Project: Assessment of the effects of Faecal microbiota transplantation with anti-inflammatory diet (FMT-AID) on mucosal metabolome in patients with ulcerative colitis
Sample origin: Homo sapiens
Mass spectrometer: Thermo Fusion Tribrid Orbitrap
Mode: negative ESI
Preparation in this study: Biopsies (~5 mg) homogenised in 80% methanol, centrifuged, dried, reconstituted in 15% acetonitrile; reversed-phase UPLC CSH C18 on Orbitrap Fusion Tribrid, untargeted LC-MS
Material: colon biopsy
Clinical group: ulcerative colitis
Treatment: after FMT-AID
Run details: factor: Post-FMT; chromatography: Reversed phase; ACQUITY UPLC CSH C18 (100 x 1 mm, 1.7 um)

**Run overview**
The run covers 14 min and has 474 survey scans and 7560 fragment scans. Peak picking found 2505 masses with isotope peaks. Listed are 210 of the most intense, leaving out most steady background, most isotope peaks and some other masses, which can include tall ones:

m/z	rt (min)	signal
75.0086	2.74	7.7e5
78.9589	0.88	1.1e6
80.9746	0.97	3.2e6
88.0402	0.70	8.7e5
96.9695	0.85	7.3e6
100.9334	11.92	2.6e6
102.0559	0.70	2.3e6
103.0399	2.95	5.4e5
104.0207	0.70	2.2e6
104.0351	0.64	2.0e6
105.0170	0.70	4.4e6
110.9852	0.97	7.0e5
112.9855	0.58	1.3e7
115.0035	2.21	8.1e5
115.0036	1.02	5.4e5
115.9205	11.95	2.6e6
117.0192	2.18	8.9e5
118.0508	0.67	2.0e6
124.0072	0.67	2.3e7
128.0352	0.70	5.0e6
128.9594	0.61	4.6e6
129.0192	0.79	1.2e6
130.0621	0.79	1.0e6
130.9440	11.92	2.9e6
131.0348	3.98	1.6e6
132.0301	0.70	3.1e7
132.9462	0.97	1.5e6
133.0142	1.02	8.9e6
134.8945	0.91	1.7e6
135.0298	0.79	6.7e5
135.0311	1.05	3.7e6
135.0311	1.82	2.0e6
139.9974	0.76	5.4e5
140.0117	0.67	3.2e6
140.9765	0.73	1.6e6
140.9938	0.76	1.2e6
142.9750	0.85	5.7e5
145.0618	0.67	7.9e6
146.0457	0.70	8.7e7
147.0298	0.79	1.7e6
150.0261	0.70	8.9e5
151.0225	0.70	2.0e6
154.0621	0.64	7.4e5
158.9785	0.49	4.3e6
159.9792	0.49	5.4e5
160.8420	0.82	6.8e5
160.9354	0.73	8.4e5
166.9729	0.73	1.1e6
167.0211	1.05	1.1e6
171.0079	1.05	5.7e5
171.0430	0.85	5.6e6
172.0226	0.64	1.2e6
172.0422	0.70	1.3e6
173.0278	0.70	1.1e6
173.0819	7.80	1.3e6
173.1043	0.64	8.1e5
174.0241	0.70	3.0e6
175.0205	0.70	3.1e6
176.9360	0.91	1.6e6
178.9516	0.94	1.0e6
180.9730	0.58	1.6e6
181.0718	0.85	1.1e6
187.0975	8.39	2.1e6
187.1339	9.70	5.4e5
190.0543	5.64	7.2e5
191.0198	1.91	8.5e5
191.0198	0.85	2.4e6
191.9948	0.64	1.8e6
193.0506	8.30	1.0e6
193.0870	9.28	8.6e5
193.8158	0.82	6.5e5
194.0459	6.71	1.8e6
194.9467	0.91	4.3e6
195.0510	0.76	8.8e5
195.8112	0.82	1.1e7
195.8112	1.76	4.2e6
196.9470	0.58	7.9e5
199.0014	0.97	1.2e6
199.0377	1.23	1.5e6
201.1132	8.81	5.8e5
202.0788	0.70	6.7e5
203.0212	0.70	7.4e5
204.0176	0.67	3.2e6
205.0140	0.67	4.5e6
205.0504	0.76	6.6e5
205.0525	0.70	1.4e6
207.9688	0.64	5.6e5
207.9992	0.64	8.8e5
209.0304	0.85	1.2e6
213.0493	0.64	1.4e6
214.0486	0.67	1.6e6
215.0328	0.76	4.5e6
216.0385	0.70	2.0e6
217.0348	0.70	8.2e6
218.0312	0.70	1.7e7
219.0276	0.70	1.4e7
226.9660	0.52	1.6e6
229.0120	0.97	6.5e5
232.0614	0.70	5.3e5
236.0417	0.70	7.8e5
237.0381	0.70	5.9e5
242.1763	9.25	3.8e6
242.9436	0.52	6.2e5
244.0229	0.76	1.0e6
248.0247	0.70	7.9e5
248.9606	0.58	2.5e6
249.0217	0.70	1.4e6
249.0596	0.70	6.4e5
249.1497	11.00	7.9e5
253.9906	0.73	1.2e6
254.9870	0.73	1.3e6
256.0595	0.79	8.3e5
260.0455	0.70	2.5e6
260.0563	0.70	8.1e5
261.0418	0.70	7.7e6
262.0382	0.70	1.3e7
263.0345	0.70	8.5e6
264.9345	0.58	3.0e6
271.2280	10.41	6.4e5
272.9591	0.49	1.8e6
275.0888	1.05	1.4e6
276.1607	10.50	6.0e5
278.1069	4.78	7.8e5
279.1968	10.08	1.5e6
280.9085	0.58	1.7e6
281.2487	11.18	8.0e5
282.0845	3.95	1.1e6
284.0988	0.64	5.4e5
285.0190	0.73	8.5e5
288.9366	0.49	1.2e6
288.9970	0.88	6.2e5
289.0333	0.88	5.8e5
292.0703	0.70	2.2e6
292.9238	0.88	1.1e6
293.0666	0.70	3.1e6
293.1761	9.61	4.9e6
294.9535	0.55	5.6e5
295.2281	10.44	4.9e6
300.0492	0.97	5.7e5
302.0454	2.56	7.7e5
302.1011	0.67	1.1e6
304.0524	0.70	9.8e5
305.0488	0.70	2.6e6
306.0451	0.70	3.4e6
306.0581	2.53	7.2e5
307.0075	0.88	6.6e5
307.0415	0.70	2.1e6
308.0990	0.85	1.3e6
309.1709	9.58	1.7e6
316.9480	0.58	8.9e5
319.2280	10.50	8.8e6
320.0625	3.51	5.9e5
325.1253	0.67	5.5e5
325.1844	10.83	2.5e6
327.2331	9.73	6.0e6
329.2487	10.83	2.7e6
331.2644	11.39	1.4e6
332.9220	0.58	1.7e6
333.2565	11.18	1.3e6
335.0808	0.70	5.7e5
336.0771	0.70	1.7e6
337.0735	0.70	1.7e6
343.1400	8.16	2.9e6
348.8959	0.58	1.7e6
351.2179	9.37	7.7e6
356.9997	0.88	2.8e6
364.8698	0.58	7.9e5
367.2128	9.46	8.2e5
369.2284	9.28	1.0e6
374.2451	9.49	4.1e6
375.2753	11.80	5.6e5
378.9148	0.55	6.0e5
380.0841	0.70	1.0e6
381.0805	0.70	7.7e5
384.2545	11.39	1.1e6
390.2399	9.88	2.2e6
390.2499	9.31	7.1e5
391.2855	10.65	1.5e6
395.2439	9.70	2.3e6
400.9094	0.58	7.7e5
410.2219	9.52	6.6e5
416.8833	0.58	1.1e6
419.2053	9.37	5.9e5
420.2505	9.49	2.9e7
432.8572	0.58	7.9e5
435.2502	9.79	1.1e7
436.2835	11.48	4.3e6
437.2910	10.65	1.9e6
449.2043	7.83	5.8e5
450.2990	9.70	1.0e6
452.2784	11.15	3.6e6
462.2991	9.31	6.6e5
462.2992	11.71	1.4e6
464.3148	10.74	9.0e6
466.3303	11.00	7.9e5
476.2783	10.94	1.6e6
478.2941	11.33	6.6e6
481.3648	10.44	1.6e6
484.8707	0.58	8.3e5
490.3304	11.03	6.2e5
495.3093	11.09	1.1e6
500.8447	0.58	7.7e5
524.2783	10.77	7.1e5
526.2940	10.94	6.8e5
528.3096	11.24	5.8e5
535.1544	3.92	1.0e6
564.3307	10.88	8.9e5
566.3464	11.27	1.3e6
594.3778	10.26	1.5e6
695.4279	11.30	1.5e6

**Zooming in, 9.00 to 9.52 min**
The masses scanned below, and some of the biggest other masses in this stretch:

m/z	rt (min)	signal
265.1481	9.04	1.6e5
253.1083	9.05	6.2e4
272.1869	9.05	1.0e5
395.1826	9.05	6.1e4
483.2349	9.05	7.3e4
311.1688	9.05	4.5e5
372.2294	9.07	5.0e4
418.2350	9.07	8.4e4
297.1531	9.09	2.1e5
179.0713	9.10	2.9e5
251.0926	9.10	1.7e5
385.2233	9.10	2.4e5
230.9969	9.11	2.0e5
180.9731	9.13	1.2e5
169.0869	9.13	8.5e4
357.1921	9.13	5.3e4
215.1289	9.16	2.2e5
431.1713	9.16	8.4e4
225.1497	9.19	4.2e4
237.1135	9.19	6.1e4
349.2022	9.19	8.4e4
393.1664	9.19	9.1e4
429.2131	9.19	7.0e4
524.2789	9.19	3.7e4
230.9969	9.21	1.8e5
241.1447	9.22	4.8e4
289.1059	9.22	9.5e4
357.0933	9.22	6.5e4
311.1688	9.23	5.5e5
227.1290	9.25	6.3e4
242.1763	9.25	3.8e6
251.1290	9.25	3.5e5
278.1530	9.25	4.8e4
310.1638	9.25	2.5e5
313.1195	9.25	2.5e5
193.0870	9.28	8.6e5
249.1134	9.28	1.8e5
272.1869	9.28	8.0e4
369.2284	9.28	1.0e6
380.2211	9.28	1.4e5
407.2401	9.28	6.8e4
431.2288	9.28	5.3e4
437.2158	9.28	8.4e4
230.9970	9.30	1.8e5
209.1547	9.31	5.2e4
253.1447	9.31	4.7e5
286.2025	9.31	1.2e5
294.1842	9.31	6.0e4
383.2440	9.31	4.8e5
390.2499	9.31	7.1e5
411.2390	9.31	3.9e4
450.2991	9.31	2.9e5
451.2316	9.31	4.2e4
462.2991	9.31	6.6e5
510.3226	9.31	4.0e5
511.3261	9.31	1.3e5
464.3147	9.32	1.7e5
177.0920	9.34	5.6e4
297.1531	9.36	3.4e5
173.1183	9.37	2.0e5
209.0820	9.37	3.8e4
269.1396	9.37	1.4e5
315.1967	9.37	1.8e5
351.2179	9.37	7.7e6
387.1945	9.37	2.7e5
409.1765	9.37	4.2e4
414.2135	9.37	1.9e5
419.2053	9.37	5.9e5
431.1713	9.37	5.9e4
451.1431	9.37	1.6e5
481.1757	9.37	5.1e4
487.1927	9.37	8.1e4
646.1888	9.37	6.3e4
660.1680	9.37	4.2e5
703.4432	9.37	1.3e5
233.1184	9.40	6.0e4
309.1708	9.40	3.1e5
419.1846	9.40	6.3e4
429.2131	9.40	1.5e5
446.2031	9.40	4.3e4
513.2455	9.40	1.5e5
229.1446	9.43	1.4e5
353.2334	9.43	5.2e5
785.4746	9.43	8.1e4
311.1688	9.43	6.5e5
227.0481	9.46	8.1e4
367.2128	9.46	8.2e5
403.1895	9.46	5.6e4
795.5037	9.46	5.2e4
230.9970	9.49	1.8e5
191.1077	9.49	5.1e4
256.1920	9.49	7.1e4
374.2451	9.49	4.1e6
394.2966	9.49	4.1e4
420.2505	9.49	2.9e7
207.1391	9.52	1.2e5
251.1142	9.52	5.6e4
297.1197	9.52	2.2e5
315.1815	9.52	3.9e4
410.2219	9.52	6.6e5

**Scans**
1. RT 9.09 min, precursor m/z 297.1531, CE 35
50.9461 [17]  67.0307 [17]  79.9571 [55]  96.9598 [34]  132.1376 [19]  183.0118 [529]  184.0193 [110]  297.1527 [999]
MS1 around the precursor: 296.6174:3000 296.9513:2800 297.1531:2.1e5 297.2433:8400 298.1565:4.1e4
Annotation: Likely formula C16H26O3S ([M-H]-, ion C16H25O3S-). Likely class: Benzene and substituted derivatives.
Chance of each structure for C16H26O3S [M-H]-:
4-decan-3-ylbenzenesulfonic acid, CCCCCCCC(CC)c1ccc(S(=O)(=O)O)cc1 (18%)
4-decan-2-ylbenzenesulfonic acid, CCCCCCCCC(C)c1ccc(S(=O)(=O)O)cc1 (7%)
4-decylbenzenesulfonic acid, CCCCCCCCCCc1ccc(S(=O)(=O)O)cc1 (5%)
4-decan-5-ylbenzenesulfonic acid, CCCCCC(CCCC)c1ccc(S(=O)(=O)O)cc1 (4%)
C10-LAS, CCCCCCC(CCC)c1ccc(S(=O)(=O)O)cc1 (4%)
none of these (62%)
Assigned peaks:
297.1527: precursor
184.0193: C8H8O3S-•
183.0118: C8H7O3S-

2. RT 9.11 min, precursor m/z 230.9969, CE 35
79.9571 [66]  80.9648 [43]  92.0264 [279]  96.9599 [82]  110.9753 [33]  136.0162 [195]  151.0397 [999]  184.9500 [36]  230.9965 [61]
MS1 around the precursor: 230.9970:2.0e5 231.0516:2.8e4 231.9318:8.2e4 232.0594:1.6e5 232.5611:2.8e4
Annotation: Likely formula C8H8O6S ([M-H]-, ion C8H7O6S-).
Chance of each structure for C8H8O6S [M-H]-:
methyl-4-hydroxybenzoate O-sulfate, COC(=O)c1ccc(OS(=O)(=O)O)cc1 (27%)
Vanillin-4-sulfate, COc1cc(C=O)ccc1OS(=O)(=O)O (4%)
COC(=O)c1cccc(OS(=O)(=O)O)c1 (in silico) (4%)
none of these (65%)
Assigned peaks:
230.9965: precursor
151.0397: C8H7O3- loss of SO3
136.0162: C7H4O3-•
96.9599: HO4S-
92.0264: C6H4O-•
80.9648: HO3S-

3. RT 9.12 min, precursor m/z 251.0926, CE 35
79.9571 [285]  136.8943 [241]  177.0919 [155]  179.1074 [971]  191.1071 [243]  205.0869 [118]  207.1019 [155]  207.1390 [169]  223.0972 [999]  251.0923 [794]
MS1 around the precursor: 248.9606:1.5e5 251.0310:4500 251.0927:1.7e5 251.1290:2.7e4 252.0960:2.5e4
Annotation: Composition C13H15O5-; not identified further.
Assigned peaks:
251.0923: precursor
223.0972: C12H15O4- loss of CO
207.1019: C12H15O3- loss of CO2
205.0869: C12H13O3- loss of CH2O2
179.1074: C11H15O2- loss of C2O3
177.0919: C11H13O2- loss of C2H2O3

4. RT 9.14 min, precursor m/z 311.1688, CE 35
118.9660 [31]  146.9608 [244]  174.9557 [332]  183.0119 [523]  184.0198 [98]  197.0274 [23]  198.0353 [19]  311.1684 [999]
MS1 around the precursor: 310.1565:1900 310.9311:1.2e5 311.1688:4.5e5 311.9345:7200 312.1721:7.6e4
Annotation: Composition C17H27O3S-; not identified further. Likely class: Benzene and substituted derivatives.
Assigned peaks:
311.1684: precursor
197.0274: C9H9O3S-
184.0198: C8H8O3S-•
183.0119: C8H7O3S-

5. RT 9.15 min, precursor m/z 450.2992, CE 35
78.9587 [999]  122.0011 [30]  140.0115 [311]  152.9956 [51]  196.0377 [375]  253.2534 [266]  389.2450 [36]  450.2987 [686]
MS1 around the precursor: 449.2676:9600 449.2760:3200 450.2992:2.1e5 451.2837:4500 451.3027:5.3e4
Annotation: Composition C22H45NO6P-; not identified further.
Assigned peaks:
450.2987: precursor
253.2534: C17H33O-
196.0377: C5H11NO5P-
152.9956: C3H6O5P-
140.0115: C2H7NO4P-
78.9587: O3P-

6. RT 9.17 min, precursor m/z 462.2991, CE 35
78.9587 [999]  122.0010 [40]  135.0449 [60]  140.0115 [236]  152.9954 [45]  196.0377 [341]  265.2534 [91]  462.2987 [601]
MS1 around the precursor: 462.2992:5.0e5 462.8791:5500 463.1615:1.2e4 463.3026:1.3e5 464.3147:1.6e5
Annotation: Composition C23H45NO6P-; not identified further.
Assigned peaks:
462.2987: precursor
265.2534: C18H33O-
196.0377: C5H11NO5P-
152.9954: C3H6O5P-
140.0115: C2H7NO4P-
135.0449: C8H7O2-
78.9587: O3P-

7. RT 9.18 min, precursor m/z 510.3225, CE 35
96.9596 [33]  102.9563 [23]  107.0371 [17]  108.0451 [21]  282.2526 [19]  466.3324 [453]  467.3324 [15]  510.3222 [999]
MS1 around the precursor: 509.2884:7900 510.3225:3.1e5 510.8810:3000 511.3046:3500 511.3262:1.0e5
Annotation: Composition C31H44NO5-; not identified further. Likely class: Steroids and steroid derivatives.
Assigned peaks:
510.3222: precursor
466.3324: C30H44NO3- loss of CO2
108.0451: C6H6NO-

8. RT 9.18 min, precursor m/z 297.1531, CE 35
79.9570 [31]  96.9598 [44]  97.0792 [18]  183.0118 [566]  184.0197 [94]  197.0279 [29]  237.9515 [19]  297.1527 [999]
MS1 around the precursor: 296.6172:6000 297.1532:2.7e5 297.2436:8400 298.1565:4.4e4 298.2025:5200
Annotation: Likely formula C16H26O3S ([M-H]-, ion C16H25O3S-).
Chance of each structure for C16H26O3S [M-H]-:
4-decan-3-ylbenzenesulfonic acid, CCCCCCCC(CC)c1ccc(S(=O)(=O)O)cc1 (19%)
4-decan-2-ylbenzenesulfonic acid, CCCCCCCCC(C)c1ccc(S(=O)(=O)O)cc1 (7%)
4-decylbenzenesulfonic acid, CCCCCCCCCCc1ccc(S(=O)(=O)O)cc1 (5%)
4-decan-5-ylbenzenesulfonic acid, CCCCCC(CCCC)c1ccc(S(=O)(=O)O)cc1 (4%)
C10-LAS, CCCCCCC(CCC)c1ccc(S(=O)(=O)O)cc1 (4%)
none of these (61%)
Assigned peaks:
297.1527: precursor
197.0279: C9H9O3S-
184.0197: C8H8O3S-•
183.0118: C8H7O3S-

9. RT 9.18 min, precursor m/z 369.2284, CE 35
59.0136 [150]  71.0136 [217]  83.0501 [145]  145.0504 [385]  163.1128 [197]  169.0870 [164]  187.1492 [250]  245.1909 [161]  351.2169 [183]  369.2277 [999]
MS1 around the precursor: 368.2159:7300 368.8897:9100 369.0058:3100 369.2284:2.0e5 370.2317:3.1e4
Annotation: Likely formula C20H34O6 ([M-H]-, ion C20H33O6-). Likely class: Fatty Acyls.
Assigned peaks:
369.2277: precursor
351.2169: C20H31O5- loss of H2O
245.1909: C17H25O-
187.1492: C14H19-
169.0870: C9H13O3-
163.1128: C11H15O-
145.0504: C6H9O4-
83.0501: C5H7O-
71.0136: C3H3O2-
59.0136: C2H3O2-

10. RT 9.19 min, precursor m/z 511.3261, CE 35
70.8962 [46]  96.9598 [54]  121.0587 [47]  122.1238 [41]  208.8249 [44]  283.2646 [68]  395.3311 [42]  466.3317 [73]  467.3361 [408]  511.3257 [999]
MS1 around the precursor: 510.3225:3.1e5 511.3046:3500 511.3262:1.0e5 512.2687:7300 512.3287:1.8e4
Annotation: Composition C31H44NO5-; not identified further. The selected precursor is its M+1 isotope peak.

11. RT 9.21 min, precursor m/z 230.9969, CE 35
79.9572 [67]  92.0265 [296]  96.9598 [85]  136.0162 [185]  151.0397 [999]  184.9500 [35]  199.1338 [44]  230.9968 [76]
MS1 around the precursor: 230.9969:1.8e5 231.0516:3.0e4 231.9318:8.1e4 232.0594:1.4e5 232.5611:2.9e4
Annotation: Likely formula C8H8O6S ([M-H]-, ion C8H7O6S-).
Chance of each structure for C8H8O6S [M-H]-:
methyl-4-hydroxybenzoate O-sulfate, COC(=O)c1ccc(OS(=O)(=O)O)cc1 (27%)
Vanillin-4-sulfate, COc1cc(C=O)ccc1OS(=O)(=O)O (4%)
COC(=O)c1cccc(OS(=O)(=O)O)c1 (in silico) (4%)
none of these (65%)
Assigned peaks:
230.9968: precursor
151.0397: C8H7O3- loss of SO3
136.0162: C7H4O3-•
96.9598: HO4S-
92.0265: C6H4O-•

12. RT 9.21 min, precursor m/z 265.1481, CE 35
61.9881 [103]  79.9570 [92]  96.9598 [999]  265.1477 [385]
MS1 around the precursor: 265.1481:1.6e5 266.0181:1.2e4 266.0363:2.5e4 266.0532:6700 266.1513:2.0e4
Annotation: Composition C12H25O4S-; not identified further.
Assigned peaks:
265.1477: precursor
96.9598: HO4S-

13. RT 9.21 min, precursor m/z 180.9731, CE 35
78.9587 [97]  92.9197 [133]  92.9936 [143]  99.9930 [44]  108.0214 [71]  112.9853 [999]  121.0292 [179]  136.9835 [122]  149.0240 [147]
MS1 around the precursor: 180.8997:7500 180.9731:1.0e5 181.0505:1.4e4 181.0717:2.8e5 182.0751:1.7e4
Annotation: Composition C3HF3NaO4-; not identified further. This ion alone may not settle the call.
Assigned peaks:
136.9835: C2HF3NaO2- loss of CO2
112.9853: C2F3O2- loss of CHNaO2

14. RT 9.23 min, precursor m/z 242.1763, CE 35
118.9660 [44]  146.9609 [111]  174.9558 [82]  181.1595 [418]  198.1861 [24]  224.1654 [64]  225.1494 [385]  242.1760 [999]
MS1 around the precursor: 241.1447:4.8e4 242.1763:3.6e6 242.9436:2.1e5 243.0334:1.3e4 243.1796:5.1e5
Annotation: Composition C13H24NO3-; not identified further. Likely class: Fatty Acyls.
Assigned peaks:
242.1760: precursor
225.1494: C13H21O3- loss of NH3
224.1654: C13H22NO2- loss of H2O
198.1861: C12H24NO- loss of CO2
181.1595: C12H21O- loss of CH3NO2

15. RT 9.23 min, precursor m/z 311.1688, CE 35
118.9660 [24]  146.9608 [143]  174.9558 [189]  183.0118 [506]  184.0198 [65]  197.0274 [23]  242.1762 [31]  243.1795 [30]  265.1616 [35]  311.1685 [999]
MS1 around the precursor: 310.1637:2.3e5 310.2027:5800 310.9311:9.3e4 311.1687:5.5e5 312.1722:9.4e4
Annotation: Composition C17H27O3S-; not identified further. Likely class: Benzene and substituted derivatives.
Assigned peaks:
311.1685: precursor
197.0274: C9H9O3S-
184.0198: C8H8O3S-•
183.0118: C8H7O3S-

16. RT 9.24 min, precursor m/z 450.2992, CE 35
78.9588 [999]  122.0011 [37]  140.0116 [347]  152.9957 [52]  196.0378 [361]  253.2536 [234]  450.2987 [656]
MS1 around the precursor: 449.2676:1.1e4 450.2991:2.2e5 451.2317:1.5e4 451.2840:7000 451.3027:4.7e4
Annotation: Composition C22H45NO6P-; not identified further. Likely class: Glycerophospholipids.
Assigned peaks:
450.2987: precursor
253.2536: C17H33O-
196.0378: C5H11NO5P-
152.9957: C3H6O5P-
140.0116: C2H7NO4P-
78.9588: O3P-

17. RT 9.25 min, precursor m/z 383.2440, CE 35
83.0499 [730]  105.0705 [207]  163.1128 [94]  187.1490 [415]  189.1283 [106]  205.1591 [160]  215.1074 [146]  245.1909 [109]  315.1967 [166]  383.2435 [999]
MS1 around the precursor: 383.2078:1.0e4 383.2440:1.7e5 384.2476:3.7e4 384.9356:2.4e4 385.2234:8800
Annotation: Likely formula C21H36O6 ([M-H]-, ion C21H35O6-). Likely class: Fatty Acyls.
Assigned peaks:
383.2435: precursor
315.1967: C20H27O3-
245.1909: C17H25O-
205.1591: C14H21O-
189.1283: C13H17O-
187.1490: C14H19-
163.1128: C11H15O-
105.0705: C8H9-
83.0499: C5H7O-

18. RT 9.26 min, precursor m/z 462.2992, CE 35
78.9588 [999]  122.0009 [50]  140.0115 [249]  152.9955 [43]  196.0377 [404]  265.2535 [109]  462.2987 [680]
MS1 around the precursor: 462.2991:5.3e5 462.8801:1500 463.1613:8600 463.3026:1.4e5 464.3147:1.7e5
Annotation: Composition C23H45NO6P-; not identified further. Likely class: Glycerophospholipids.
Assigned peaks:
462.2987: precursor
265.2535: C18H33O-
196.0377: C5H11NO5P-
152.9955: C3H6O5P-
140.0115: C2H7NO4P-
122.0009: C2H5NO3P-
78.9588: O3P-

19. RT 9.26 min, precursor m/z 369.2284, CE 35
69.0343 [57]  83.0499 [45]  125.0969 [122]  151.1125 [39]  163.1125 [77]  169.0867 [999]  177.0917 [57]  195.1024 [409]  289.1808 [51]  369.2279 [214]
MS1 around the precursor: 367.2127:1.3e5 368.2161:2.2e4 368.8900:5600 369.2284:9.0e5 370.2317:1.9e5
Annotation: Putatively TXB2 (C20H34O6, [M-H]-): CCCCCC(O)C=CC1OC(O)CC(O)C1CC=CCCCC(=O)O.
Assigned peaks:
369.2279: precursor
289.1808: C18H25O3-
195.1024: C11H15O3-
177.0917: C11H13O2-
169.0867: C9H13O3-
151.1125: C10H15O-
125.0969: C8H13O- (piece *C=CC(O)CCCCC)
69.0343: C4H5O-

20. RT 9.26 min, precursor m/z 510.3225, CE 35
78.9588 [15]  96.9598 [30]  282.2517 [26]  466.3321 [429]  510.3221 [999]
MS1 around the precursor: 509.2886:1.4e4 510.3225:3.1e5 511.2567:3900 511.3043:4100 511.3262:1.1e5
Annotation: Composition C31H44NO5-; not identified further.
Assigned peaks:
510.3221: precursor
466.3321: C30H44NO3- loss of CO2

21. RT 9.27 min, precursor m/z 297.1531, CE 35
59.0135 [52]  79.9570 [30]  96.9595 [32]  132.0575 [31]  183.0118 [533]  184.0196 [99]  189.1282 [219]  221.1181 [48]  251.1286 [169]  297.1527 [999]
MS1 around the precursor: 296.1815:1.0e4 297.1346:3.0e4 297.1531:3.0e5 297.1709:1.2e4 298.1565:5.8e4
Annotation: Likely formula C16H26O3S ([M-H]-, ion C16H25O3S-). Likely class: Benzene and substituted derivatives.
Chance of each structure for C16H26O3S [M-H]-:
4-decan-3-ylbenzenesulfonic acid, CCCCCCCC(CC)c1ccc(S(=O)(=O)O)cc1 (4%)
C10-LAS, CCCCCCC(CCC)c1ccc(S(=O)(=O)O)cc1 (4%)
4-decan-2-ylbenzenesulfonic acid, CCCCCCCCC(C)c1ccc(S(=O)(=O)O)cc1 (3%)
none of these (89%)
Assigned peaks:
297.1527: precursor
221.1181: C13H17O3- loss of C3H8S
189.1282: C13H17O-
184.0196: C8H8O3S-•
183.0118: C8H7O3S-
59.0135: C2H3O2-

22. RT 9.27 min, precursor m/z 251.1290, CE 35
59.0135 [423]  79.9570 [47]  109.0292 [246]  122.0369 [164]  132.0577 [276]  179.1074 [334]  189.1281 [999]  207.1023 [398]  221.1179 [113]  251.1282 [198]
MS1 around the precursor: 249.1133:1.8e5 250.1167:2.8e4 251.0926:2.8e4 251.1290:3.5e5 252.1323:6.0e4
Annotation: Composition C14H19O4-; not identified further.
Assigned peaks:
251.1282: precursor
221.1179: C13H17O3- loss of CH2O
207.1023: C12H15O3- loss of C2H4O
189.1281: C13H17O- loss of CH2O3
179.1074: C11H15O2- loss of C3H4O2
132.0577: C9H8O-•
122.0369: C7H6O2-•
109.0292: C6H5O2-
59.0135: C2H3O2-

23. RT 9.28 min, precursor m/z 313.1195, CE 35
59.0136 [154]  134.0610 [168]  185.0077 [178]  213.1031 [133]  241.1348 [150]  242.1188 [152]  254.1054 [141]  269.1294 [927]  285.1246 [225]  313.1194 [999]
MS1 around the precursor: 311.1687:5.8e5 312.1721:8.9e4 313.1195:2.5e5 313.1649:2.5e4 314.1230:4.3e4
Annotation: Likely formula C17H18N2O4 ([M-H]-, ion C17H17N2O4-).
Chance of each structure for C17H18N2O4 [M-H]-:
C=CC1=C(C)C(=O)NC1=Cc1[nH]c(C=O)c(CCC(=O)O)c1C (26%)
C=CC1=C(C)C(=Cc2[nH]c(C=O)c(CCC(=O)O)c2C)NC1=O (16%)
none of these (58%)
Assigned peaks:
313.1194: precursor
285.1246: C16H17N2O3- loss of CO
269.1294: C16H17N2O2- loss of CO2
254.1054: C15H14N2O2-•
242.1188: C15H16NO2- loss of C2HNO2
241.1348: C15H17N2O- loss of C2O3
213.1031: C13H13N2O-
134.0610: C8H8NO-
59.0136: C2H3O2-

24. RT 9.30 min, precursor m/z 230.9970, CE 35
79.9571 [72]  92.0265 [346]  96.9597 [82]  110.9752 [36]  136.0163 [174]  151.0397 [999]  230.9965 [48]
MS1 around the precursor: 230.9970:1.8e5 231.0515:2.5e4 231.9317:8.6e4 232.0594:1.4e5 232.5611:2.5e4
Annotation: Likely formula C8H8O6S ([M-H]-, ion C8H7O6S-).
Chance of each structure for C8H8O6S [M-H]-:
methyl-4-hydroxybenzoate O-sulfate, COC(=O)c1ccc(OS(=O)(=O)O)cc1 (49%)
Vanillin-4-sulfate, COc1cc(C=O)ccc1OS(=O)(=O)O (4%)
COC(=O)c1cccc(OS(=O)(=O)O)c1 (in silico) (3%)
none of these (44%)
Assigned peaks:
230.9965: precursor
151.0397: C8H7O3- loss of SO3
136.0163: C7H4O3-•
96.9597: HO4S-
92.0265: C6H4O-•

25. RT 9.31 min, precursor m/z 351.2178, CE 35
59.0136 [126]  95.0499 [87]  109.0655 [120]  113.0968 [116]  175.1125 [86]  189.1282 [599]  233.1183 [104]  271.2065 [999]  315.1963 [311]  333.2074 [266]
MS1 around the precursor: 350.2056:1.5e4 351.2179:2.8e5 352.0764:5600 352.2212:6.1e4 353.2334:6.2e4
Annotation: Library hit: Prostaglandin E2; C20H32O5; [M-H]-; CCCCCC(O)C=CC1C(O)CC(=O)C1CC=CCCCC(=O)O. Could also be prostaglandin h2 (CCCCCC(O)C=CC1C2CC(OO2)C1CC=CCCCC(=O)O).
Assigned peaks:
333.2074: C20H29O4- loss of H2O
315.1963: C20H27O3- loss of 2 H2O
271.2065: C19H27O- loss of CH4O4
233.1183: C14H17O3-
189.1282: C13H17O-
175.1125: C12H15O-
113.0968: C7H13O-
109.0655: C7H9O-
95.0499: C6H7O-
59.0136: C2H3O2-

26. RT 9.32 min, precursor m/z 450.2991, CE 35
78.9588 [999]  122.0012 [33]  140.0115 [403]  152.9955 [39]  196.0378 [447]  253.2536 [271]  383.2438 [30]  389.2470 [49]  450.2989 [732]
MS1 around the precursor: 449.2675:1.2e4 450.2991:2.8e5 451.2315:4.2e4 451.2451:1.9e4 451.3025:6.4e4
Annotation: Composition C22H45NO6P-; not identified further. Likely class: Glycerophospholipids.
Assigned peaks:
450.2989: precursor
253.2536: C17H33O-
196.0378: C5H11NO5P-
140.0115: C2H7NO4P-
78.9588: O3P-

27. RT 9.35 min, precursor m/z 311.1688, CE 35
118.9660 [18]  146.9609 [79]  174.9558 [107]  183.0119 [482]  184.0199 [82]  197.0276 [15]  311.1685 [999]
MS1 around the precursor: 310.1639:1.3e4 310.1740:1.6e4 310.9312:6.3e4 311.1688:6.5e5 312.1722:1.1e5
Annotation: Composition C17H27O3S-; not identified further. Likely class: Benzene and substituted derivatives.
Assigned peaks:
311.1685: precursor
184.0199: C8H8O3S-•
183.0119: C8H7O3S-

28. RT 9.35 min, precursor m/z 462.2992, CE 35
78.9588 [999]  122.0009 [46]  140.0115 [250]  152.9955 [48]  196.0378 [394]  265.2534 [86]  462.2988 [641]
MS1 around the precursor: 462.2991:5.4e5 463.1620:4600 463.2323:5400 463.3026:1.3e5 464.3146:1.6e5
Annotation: Composition C23H45NO6P-; not identified further.
Assigned peaks:
462.2988: precursor
265.2534: C18H33O-
196.0378: C5H11NO5P-
152.9955: C3H6O5P-
140.0115: C2H7NO4P-
122.0009: C2H5NO3P-
78.9588: O3P-

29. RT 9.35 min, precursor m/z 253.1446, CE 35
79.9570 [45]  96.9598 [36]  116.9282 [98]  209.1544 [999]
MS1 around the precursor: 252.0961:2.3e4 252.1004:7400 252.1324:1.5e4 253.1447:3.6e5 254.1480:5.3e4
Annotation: Composition C14H21O4-; not identified further.
Assigned peaks:
209.1544: C13H21O2- loss of CO2

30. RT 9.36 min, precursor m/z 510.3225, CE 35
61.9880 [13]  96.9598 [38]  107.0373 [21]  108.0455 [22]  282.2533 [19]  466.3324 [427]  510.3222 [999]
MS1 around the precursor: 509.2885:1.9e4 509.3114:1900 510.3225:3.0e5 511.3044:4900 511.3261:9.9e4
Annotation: Composition C31H44NO5-; not identified further. Likely class: Steroids and steroid derivatives.
Assigned peaks:
510.3222: precursor
466.3324: C30H44NO3- loss of CO2
108.0455: C6H6NO-

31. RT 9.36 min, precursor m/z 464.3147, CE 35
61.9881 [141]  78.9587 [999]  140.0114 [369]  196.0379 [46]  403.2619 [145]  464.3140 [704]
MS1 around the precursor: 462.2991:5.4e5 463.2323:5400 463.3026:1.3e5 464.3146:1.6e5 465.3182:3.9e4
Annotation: Composition C23H47NO6P-; not identified further. Likely class: Glycerophospholipids.
Assigned peaks:
464.3140: precursor
403.2619: C21H40O5P- loss of C2H7NO
196.0379: C5H11NO5P-
140.0114: C2H7NO4P-
78.9587: O3P-

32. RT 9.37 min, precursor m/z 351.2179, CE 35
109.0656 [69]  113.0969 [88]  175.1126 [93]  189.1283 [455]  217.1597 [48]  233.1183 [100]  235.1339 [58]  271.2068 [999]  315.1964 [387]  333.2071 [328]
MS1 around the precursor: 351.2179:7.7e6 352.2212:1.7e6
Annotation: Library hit: Prostaglandin E2; C20H32O5; [M-H]-; CCCCCC(O)C=CC1C(O)CC(=O)C1CC=CCCCC(=O)O. Could also be prostaglandin h2 (CCCCCC(O)C=CC1C2CC(OO2)C1CC=CCCCC(=O)O). (Fatty Acyls).
Assigned peaks:
333.2071: C20H29O4- loss of H2O
315.1964: C20H27O3- loss of 2 H2O
271.2068: C19H27O- loss of CH4O4
235.1339: C14H19O3-
233.1183: C14H17O3-
217.1597: C15H21O-
189.1283: C13H17O-
175.1126: C12H15O-
113.0969: C7H13O-
109.0656: C7H9O-

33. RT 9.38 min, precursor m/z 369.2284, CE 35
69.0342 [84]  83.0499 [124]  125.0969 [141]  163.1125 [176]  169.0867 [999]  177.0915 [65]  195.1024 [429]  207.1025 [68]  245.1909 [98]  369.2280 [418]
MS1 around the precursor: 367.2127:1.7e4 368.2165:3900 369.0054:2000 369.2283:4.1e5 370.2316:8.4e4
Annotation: [M-H]- of C20H34O6. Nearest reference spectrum TXB2, CCCCCC(O)C=CC1OC(O)CC(O)C1CC=CCCCC(=O)O; the fit is partial, so an isomer is as likely. Class: Fatty Acyls.
Assigned peaks:
369.2280: precursor
195.1024: C11H15O3-
177.0915: C11H13O2-
169.0867: C9H13O3-
125.0969: C8H13O-
69.0342: C4H5O-

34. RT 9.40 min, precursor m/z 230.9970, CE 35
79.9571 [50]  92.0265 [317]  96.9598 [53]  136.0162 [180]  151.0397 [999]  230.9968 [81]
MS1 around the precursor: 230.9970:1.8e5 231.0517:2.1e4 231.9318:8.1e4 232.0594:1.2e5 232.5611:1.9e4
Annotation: Likely formula C8H8O6S ([M-H]-, ion C8H7O6S-).
Chance of each structure for C8H8O6S [M-H]-:
methyl-4-hydroxybenzoate O-sulfate, COC(=O)c1ccc(OS(=O)(=O)O)cc1 (49%)
Vanillin-4-sulfate, COc1cc(C=O)ccc1OS(=O)(=O)O (4%)
COC(=O)c1cccc(OS(=O)(=O)O)c1 (in silico) (3%)
none of these (44%)
Assigned peaks:
230.9968: precursor
151.0397: C8H7O3- loss of SO3
136.0162: C7H4O3-•
96.9598: HO4S-
92.0265: C6H4O-•

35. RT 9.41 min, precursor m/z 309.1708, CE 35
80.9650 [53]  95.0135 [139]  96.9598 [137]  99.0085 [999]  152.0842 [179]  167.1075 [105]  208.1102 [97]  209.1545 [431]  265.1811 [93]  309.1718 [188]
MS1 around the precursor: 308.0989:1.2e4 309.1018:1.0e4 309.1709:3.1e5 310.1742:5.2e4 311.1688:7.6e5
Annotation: Composition C17H25O5-; not identified further.
Assigned peaks:
309.1718: precursor
265.1811: C16H25O3- loss of CO2
209.1545: C13H21O2-
167.1075: C10H15O2-
152.0842: C9H12O2-•
99.0085: C4H3O3-
95.0135: C5H3O2-

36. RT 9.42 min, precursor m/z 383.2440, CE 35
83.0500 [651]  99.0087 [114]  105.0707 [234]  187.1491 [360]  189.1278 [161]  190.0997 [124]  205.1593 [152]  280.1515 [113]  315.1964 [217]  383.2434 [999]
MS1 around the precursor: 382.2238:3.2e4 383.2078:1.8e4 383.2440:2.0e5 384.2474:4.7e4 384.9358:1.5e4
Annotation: Likely formula C21H36O6 ([M-H]-, ion C21H35O6-). Likely class: Fatty Acyls.
Assigned peaks:
383.2434: precursor
315.1964: C20H27O3-
205.1593: C14H21O-
190.0997: C12H14O2-•
189.1278: C13H17O-
187.1491: C14H19-
105.0707: C8H9-
99.0087: C4H3O3-
83.0500: C5H7O-

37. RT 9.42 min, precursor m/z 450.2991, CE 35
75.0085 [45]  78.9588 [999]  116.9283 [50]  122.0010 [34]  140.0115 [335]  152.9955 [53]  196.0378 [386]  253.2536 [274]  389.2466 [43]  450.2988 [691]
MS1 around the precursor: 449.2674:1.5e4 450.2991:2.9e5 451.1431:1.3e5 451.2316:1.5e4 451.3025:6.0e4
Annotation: Composition C22H45NO6P-; not identified further. Likely class: Glycerophospholipids.
Assigned peaks:
450.2988: precursor
389.2466: C20H38O5P- loss of C2H7NO
253.2536: C17H33O-
196.0378: C5H11NO5P-
152.9955: C3H6O5P-
140.0115: C2H7NO4P-
78.9588: O3P-
75.0085: C2H3O3-

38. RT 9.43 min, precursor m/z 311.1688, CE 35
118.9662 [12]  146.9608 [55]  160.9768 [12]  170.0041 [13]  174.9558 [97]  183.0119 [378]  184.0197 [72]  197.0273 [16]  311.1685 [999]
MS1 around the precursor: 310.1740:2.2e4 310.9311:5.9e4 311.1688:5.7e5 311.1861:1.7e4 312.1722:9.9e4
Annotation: Composition C17H27O3S-; not identified further. Likely class: Benzene and substituted derivatives.
Assigned peaks:
311.1685: precursor
197.0273: C9H9O3S-
184.0197: C8H8O3S-•
183.0119: C8H7O3S-

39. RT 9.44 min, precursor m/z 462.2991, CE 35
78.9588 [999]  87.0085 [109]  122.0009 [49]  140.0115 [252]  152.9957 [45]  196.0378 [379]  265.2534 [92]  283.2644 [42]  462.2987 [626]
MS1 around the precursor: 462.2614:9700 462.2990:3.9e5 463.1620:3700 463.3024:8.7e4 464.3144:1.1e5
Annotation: Composition C23H45NO6P-; not identified further. Likely class: Glycerophospholipids.
Assigned peaks:
462.2987: precursor
283.2644: C18H35O2-
265.2534: C18H33O-
196.0378: C5H11NO5P-
152.9957: C3H6O5P-
140.0115: C2H7NO4P-
122.0009: C2H5NO3P-
87.0085: C3H3O3-
78.9588: O3P-

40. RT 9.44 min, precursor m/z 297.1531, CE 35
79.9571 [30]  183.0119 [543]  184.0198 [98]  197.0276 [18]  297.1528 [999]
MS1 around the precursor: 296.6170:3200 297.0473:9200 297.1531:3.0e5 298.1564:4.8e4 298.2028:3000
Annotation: Likely formula C16H26O3S ([M-H]-, ion C16H25O3S-).
Chance of each structure for C16H26O3S [M-H]-:
4-decan-3-ylbenzenesulfonic acid, CCCCCCCC(CC)c1ccc(S(=O)(=O)O)cc1 (19%)
4-decan-2-ylbenzenesulfonic acid, CCCCCCCCC(C)c1ccc(S(=O)(=O)O)cc1 (7%)
4-decylbenzenesulfonic acid, CCCCCCCCCCc1ccc(S(=O)(=O)O)cc1 (5%)
4-decan-5-ylbenzenesulfonic acid, CCCCCC(CCCC)c1ccc(S(=O)(=O)O)cc1 (4%)
C10-LAS, CCCCCCC(CCC)c1ccc(S(=O)(=O)O)cc1 (4%)
none of these (61%)
Assigned peaks:
297.1528: precursor
184.0198: C8H8O3S-•
183.0119: C8H7O3S-

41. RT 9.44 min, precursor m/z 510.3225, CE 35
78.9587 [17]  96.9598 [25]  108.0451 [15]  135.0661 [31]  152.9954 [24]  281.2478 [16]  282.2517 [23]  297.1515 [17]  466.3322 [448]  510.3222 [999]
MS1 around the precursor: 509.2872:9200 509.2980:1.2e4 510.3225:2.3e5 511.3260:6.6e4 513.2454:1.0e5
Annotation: Composition C31H44NO5-; not identified further. Likely class: Steroids and steroid derivatives.
Assigned peaks:
510.3222: precursor
466.3322: C30H44NO3- loss of CO2
135.0661: C5H11O4-

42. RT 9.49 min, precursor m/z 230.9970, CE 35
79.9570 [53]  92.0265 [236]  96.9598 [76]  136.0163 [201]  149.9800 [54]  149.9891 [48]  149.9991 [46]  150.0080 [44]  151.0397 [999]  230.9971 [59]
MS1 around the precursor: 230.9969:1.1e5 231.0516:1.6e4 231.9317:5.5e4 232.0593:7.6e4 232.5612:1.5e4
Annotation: Likely formula C8H8O6S ([M-H]-, ion C8H7O6S-).
Chance of each structure for C8H8O6S [M-H]-:
methyl-4-hydroxybenzoate O-sulfate, COC(=O)c1ccc(OS(=O)(=O)O)cc1 (49%)
Vanillin-4-sulfate, COc1cc(C=O)ccc1OS(=O)(=O)O (4%)
COC(=O)c1cccc(OS(=O)(=O)O)c1 (in silico) (3%)
none of these (44%)
Assigned peaks:
230.9971: precursor
151.0397: C8H7O3- loss of SO3
136.0163: C7H4O3-•
96.9598: HO4S-
92.0265: C6H4O-•

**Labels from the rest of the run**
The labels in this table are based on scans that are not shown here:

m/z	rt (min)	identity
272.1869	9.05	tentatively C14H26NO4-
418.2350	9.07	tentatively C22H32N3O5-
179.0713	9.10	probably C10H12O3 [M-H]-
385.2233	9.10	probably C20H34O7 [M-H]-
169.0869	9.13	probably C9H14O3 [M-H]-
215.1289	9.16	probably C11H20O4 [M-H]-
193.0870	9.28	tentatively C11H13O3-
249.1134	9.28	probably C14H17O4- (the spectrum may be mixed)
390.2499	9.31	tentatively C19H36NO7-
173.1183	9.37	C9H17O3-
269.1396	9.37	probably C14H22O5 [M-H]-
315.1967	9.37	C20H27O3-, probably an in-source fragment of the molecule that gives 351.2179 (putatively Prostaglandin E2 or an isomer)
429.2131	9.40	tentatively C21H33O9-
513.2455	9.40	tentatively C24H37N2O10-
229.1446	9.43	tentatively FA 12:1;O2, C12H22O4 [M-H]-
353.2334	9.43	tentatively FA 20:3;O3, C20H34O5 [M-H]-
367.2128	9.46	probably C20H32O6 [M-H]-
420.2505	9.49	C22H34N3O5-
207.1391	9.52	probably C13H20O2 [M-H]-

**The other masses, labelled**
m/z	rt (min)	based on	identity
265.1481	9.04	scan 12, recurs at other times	C12H25O4S- (perhaps background, or a peak's tail)
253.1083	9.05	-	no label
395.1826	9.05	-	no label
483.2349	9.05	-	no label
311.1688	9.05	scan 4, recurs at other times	C17H27O3S- (perhaps background, or a peak's tail)
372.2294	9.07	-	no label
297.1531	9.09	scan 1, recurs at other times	probably C16H26O3S [M-H]- (perhaps background, or a peak's tail)
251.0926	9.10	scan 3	C13H15O5-
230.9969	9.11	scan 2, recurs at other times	probably C8H8O6S [M-H]- (perhaps background, or a peak's tail)
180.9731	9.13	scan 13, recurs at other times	probably C3HF3NaO4- (perhaps background, or a peak's tail)
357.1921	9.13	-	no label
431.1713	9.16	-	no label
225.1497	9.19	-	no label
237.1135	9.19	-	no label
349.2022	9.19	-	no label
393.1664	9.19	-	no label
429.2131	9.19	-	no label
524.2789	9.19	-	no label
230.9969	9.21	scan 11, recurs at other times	probably C8H8O6S [M-H]- (perhaps background, or a peak's tail)
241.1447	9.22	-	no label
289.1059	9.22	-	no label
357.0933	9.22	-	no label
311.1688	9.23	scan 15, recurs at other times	C17H27O3S- (perhaps background, or a peak's tail)
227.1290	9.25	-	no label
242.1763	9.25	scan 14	C13H24NO3-, which with 278.1530 and 310.1638 fits [M-H]- of C13H25NO3
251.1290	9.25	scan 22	C14H19O4-
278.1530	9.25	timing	probably [M+Cl]- of the molecule that gives 242.1763 (C13H25NO3)
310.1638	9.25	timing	probably [M-H+HCOONa]- of the molecule that gives 242.1763 (C13H25NO3)
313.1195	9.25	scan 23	probably C17H18N2O4 [M-H]-
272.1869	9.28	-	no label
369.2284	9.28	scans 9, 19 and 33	putatively TXB2, C20H34O6 [M-H]-
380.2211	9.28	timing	probably [M+Cl]- of the molecule that gives 390.2499 (tentatively C18H35NO5)
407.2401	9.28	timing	probably [M+NO3]- of the molecule that gives 390.2499 (tentatively C18H35NO5)
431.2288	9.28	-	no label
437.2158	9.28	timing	probably [M-H+HCOONa]- of the molecule that gives 369.2284 (putatively TXB2)
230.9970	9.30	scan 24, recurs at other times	probably C8H8O6S [M-H]- (perhaps background, or a peak's tail)
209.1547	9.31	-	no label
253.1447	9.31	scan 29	C14H21O4-
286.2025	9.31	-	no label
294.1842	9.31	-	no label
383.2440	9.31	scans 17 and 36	probably C21H36O6 [M-H]-
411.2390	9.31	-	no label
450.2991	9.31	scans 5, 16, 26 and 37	C22H45NO6P-
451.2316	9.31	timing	probably [M-H+CH3COONa]- of the molecule that gives 369.2284 (putatively TXB2)
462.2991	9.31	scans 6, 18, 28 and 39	C23H45NO6P-
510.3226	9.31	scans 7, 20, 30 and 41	C31H44NO5-
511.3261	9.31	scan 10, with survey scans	probably an isotope peak of 510.3226
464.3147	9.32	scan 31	C23H47NO6P-
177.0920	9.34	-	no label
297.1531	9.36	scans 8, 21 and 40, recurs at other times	probably C16H26O3S [M-H]- (perhaps background, or a peak's tail)
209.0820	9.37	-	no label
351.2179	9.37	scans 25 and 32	putatively Prostaglandin E2 or an isomer, C20H32O5 [M-H]-
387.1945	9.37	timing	probably [M+Cl]- of the molecule that gives 351.2179 (putatively Prostaglandin E2 or an isomer)
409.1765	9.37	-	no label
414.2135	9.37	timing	probably [M+NO3]- of the molecule that gives 351.2179 (putatively Prostaglandin E2 or an isomer)
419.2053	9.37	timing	probably [M-H+HCOONa]- of the molecule that gives 351.2179 (putatively Prostaglandin E2 or an isomer)
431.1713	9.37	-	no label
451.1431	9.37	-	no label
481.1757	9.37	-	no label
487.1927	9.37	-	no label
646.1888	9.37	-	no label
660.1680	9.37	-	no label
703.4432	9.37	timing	probably [2M-H]- of the molecule that gives 351.2179 (putatively Prostaglandin E2 or an isomer)
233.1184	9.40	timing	probably an in-source fragment of the molecule that gives 351.2179 (putatively Prostaglandin E2 or an isomer)
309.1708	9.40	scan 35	C17H25O5-
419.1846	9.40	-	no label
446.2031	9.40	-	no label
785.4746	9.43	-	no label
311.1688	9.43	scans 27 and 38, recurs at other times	C17H27O3S- (perhaps background, or a peak's tail)
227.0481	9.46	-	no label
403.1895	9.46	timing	probably [M+Cl]- of the molecule that gives 367.2128 (C20H32O6)
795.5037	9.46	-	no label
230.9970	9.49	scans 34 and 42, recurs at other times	probably C8H8O6S [M-H]- (perhaps background, or a peak's tail)
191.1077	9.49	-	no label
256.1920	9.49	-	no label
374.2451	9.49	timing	probably [M-H]- of the molecule that gives 420.2505 (C21H33N3O3)
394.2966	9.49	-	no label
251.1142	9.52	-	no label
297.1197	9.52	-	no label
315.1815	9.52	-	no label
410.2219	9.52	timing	probably [M+Cl]- of the molecule that gives 420.2505 (C21H33N3O3)

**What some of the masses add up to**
- At 9.25 min, 3 masses probably come from one molecule, C13H25NO3: 242.1763 [M-H]-, 278.1530 [M+Cl]- and 310.1638 [M-H+HCOONa]-.
- At 9.28 min, 3 masses probably come from one molecule, putatively TXB2 (C20H34O6): 369.2284 [M-H]-, 437.2158 [M-H+HCOONa]- and 451.2316 [M-H+CH3COONa]-.
- At 9.31 min, 3 masses probably come from one molecule, C18H35NO5: 390.2499 [M+HCOO]-, 380.2211 [M+Cl]- and 407.2401 [M+NO3]-.
- At 9.37 min, 7 masses probably come from one molecule, putatively Prostaglandin E2 or an isomer (C20H32O5): 351.2179 [M-H]-, 387.1945 [M+Cl]-, 414.2135 [M+NO3]-, 419.2053 [M-H+HCOONa]-, 703.4432 [2M-H]-, 233.1184 fragment and 315.1967 fragment.
- At 9.46 min, 2 masses probably come from one molecule, C20H32O6: 367.2128 [M-H]- and 403.1895 [M+Cl]-.
- At 9.49 min, 3 masses probably come from one molecule, C21H33N3O3: 420.2505 [M+HCOO]-, 374.2451 [M-H]- and 410.2219 [M+Cl]-.